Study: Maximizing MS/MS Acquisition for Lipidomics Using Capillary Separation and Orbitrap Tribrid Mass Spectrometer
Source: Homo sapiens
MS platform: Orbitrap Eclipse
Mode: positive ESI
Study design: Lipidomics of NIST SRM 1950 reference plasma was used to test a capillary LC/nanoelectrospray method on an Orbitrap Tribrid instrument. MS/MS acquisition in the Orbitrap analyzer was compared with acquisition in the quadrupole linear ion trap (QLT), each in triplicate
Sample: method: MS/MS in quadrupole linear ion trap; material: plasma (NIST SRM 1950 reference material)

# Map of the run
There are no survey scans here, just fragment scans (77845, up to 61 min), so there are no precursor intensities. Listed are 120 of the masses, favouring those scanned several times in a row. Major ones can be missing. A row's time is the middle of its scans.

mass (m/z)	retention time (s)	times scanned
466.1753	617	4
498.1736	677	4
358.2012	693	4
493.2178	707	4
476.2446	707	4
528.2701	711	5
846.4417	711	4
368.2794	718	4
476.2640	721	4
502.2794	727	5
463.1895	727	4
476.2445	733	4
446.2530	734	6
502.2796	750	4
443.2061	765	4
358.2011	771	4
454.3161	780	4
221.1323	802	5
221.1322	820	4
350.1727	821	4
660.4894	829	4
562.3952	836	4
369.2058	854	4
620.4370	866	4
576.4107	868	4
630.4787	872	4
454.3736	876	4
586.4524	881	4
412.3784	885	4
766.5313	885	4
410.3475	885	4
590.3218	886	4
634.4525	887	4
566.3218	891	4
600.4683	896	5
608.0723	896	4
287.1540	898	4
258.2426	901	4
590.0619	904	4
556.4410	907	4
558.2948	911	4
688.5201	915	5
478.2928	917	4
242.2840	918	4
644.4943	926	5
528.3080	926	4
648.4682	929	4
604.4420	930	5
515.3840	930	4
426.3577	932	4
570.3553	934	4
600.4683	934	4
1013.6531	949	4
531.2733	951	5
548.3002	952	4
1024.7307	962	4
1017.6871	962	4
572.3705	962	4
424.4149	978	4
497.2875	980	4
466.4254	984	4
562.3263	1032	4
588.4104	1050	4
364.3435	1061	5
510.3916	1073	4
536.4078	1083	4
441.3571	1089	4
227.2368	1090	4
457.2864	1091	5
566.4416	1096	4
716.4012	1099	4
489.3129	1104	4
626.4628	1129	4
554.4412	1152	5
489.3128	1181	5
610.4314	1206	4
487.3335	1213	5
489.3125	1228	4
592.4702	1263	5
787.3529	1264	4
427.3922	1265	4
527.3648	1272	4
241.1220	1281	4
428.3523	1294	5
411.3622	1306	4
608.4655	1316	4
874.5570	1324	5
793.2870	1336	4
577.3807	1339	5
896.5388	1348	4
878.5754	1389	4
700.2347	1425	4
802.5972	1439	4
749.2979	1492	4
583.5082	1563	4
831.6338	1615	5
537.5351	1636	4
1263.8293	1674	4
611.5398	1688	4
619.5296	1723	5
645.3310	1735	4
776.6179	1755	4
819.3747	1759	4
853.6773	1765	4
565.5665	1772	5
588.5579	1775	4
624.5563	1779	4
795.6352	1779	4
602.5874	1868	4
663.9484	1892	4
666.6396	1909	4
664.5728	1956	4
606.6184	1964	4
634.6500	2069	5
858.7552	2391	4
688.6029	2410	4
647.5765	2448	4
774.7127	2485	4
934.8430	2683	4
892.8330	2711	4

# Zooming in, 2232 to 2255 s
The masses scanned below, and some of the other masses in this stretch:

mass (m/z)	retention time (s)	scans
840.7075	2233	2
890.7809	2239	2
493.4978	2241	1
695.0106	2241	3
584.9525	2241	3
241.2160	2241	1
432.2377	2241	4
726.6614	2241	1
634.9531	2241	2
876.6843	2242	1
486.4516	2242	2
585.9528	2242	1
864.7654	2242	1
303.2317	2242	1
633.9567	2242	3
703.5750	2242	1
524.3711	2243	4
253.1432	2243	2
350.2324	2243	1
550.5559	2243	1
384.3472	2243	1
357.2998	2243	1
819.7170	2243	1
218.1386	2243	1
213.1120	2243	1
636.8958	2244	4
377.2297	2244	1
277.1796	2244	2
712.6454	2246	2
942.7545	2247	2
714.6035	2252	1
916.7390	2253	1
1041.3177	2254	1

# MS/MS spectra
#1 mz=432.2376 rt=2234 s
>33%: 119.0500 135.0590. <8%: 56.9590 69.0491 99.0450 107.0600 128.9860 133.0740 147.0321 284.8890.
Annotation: Tentative composition C24H34NO6+. A better scan would help confirm this.

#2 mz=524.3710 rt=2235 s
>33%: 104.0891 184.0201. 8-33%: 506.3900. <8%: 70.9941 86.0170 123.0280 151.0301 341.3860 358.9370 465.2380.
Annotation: Composition C26H55NO7P+; not identified further. A better scan would help confirm this. Some main peaks are unassigned, so the spectrum may be mixed.

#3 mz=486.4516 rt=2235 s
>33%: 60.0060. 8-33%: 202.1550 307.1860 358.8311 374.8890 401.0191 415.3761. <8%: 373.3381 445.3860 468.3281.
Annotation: Tentative composition C29H60NO4+. Some main peaks are unassigned, so the spectrum may be mixed.

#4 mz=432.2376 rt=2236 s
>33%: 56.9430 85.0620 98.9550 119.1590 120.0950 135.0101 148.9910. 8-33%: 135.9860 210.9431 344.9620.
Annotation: Tentative composition C24H34NO6+. A better scan would help confirm this. Some main peaks are unassigned, so the spectrum may be mixed.

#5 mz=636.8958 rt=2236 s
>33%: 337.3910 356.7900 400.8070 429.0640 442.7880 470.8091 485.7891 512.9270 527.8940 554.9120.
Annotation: Reads as inorganic or metal-containing ion.

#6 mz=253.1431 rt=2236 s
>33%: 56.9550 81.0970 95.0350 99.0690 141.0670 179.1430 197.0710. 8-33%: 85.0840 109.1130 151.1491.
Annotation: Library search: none. No formula scored well. Neutral losses: C2H2O3 to 179.1430.

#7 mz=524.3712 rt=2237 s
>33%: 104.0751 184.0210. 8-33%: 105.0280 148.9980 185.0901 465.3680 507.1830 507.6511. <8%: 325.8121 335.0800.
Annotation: Tentative composition C26H55NO7P+. Some main peaks are unassigned, so the spectrum may be mixed.

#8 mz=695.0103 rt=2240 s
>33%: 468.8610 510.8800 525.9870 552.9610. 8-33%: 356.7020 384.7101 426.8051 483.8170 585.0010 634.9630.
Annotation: Reads as inorganic or metal-containing ion.

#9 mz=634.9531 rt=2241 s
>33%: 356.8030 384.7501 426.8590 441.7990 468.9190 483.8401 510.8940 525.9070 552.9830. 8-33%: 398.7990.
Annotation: Reads as inorganic or metal-containing ion.

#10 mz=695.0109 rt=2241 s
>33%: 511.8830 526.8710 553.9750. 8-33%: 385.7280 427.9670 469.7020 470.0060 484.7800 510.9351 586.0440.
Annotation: Reads as inorganic or metal-containing ion.

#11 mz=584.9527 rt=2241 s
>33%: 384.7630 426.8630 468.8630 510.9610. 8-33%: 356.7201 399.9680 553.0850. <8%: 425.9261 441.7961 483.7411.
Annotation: Reads as inorganic or metal-containing ion.

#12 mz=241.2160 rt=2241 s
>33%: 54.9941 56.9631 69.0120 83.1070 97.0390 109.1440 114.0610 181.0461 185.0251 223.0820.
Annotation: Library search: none. No formula scored well.

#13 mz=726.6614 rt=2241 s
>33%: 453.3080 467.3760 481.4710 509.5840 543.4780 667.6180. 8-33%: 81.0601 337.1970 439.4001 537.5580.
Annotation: Tentative composition C44H88NO6+.

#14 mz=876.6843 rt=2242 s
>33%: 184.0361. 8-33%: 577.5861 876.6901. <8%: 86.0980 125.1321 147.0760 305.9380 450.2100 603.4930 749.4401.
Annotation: Tentatively the lipid PC O-44:6 (C52H94NO7P, [M+H]+). A better scan would help confirm this.
Annotated peaks: 184.0361: C4H11NO5P+; 876.6901: C52H95NO7P+ precursor

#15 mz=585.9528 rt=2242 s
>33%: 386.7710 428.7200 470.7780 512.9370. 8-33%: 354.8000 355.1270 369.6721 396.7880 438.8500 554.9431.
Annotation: Reads as inorganic or metal-containing ion.

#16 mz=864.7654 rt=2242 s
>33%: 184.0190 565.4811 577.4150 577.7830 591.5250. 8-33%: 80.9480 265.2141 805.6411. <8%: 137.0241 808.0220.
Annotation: Tentative composition C53H102NO7+.

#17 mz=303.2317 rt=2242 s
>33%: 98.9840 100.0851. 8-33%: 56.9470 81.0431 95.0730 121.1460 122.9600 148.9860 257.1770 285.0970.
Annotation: Tentative composition C20H31O2+. Some main peaks are unassigned, so the spectrum may be mixed.

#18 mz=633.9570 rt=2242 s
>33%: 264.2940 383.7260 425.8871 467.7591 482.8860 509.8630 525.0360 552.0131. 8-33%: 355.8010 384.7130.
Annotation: Reads as inorganic or metal-containing ion.

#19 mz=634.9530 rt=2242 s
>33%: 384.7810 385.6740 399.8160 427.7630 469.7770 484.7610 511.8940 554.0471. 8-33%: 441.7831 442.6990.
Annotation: Reads as inorganic or metal-containing ion.

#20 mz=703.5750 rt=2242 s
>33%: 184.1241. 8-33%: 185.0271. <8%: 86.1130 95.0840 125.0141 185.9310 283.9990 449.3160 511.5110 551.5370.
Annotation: Tentative composition C39H80N2O6P+.

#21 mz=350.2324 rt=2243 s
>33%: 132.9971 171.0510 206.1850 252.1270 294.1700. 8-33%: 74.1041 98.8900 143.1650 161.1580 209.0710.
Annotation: Tentative composition C20H32NO4+. Some main peaks are unassigned, so the spectrum may be mixed.

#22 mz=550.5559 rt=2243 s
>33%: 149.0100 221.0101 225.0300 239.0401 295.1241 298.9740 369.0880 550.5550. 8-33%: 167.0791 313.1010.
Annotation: Tentative composition C36H72NO2+. Another ion of the same compound would help confirm this. Some main peaks are unassigned, so the spectrum may be mixed.

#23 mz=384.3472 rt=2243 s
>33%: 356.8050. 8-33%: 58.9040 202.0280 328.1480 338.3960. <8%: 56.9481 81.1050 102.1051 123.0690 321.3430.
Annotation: Tentative composition C23H46NO3+. Some main peaks are unassigned, so the spectrum may be mixed.

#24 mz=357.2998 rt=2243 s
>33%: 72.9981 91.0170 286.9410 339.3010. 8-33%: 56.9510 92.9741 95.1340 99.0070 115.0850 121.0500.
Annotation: Tentative composition C21H41O4+. Another ion of the same compound would help confirm this.

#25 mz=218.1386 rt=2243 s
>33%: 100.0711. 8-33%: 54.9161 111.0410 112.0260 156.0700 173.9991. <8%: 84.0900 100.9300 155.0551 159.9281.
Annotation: Tentative composition C10H20NO4+. Some main peaks are unassigned, so the spectrum may be mixed.

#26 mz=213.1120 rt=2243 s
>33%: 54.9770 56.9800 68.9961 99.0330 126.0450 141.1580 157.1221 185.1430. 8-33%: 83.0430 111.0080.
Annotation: Tentative composition C11H17O4+.

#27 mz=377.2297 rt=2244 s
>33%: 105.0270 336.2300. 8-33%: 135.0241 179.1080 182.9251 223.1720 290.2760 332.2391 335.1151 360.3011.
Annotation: Tentative composition C20H34NaO5+.

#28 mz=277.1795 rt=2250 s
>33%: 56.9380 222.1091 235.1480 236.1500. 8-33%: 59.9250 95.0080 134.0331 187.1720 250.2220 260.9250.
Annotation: Tentative composition C17H25O3+. Another ion of the same compound would help confirm this. Some main peaks are unassigned, so the spectrum may be mixed.

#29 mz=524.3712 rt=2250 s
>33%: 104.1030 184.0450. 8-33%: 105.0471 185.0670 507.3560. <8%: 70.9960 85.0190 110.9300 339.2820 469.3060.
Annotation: Composition C26H55NO7P+; not identified further.

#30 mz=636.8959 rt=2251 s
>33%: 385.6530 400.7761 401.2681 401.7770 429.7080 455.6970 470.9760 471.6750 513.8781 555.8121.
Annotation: Reads as inorganic or metal-containing ion.

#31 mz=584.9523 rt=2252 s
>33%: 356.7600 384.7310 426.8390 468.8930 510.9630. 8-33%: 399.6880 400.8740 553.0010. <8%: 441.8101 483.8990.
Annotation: Reads as inorganic or metal-containing ion.

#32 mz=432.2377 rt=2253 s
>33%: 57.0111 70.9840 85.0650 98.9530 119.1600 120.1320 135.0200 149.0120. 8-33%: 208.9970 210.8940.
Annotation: Tentative composition C24H34NO6+. A better scan would help confirm this. Some main peaks are unassigned, so the spectrum may be mixed.

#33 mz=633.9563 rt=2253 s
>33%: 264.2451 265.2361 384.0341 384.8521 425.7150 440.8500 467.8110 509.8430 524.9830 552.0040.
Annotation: Reads as inorganic or metal-containing ion.

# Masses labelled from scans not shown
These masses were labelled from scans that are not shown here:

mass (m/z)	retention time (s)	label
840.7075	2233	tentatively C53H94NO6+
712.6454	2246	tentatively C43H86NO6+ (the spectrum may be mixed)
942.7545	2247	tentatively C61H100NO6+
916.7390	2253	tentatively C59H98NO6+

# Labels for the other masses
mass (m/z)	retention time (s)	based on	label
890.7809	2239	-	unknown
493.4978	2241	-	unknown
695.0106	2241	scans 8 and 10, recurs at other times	probably an inorganic or metal-containing ion (perhaps background, or a peak's tail)
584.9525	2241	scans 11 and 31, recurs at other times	probably an inorganic or metal-containing ion (perhaps background, or a peak's tail)
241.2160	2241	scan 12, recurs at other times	unknown (perhaps background, or a peak's tail)
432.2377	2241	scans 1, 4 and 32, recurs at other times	tentatively C24H34NO6+ (perhaps background, or a peak's tail)
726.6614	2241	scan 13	tentatively C44H88NO6+
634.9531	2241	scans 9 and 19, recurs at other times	probably an inorganic or metal-containing ion (perhaps background, or a peak's tail)
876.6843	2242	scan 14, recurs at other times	tentatively PC O-44:6, C52H94NO7P [M+H]+ (perhaps background, or a peak's tail)
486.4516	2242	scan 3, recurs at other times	tentatively C29H60NO4+ (the spectrum may be mixed) (perhaps background, or a peak's tail)
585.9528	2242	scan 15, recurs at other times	probably an inorganic or metal-containing ion (perhaps background, or a peak's tail)
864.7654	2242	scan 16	tentatively C53H102NO7+
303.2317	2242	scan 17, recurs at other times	tentatively C20H31O2+ (the spectrum may be mixed) (perhaps background, or a peak's tail)
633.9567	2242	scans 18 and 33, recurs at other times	probably an inorganic or metal-containing ion (perhaps background, or a peak's tail)
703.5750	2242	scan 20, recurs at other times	tentatively C39H80N2O6P+ (perhaps background, or a peak's tail)
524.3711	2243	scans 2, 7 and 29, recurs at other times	probably C26H55NO7P+ (the spectrum may be mixed) (perhaps background, or a peak's tail)
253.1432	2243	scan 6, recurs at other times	unknown (perhaps background, or a peak's tail)
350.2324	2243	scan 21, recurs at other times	tentatively C20H32NO4+ (the spectrum may be mixed) (perhaps background, or a peak's tail)
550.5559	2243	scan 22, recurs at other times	tentatively C36H72NO2+ (the spectrum may be mixed) (perhaps background, or a peak's tail)
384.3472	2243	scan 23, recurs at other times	tentatively C23H46NO3+ (the spectrum may be mixed) (perhaps background, or a peak's tail)
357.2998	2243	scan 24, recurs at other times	tentatively C21H41O4+ (perhaps background, or a peak's tail)
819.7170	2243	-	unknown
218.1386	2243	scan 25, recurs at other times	tentatively C10H20NO4+ (the spectrum may be mixed) (perhaps background, or a peak's tail)
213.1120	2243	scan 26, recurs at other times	tentatively C11H17O4+ (perhaps background, or a peak's tail)
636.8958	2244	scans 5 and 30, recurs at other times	probably an inorganic or metal-containing ion (perhaps background, or a peak's tail)
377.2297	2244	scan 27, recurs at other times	tentatively C20H34NaO5+ (perhaps background, or a peak's tail)
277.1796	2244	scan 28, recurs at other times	tentatively C17H25O3+ (the spectrum may be mixed) (perhaps background, or a peak's tail)
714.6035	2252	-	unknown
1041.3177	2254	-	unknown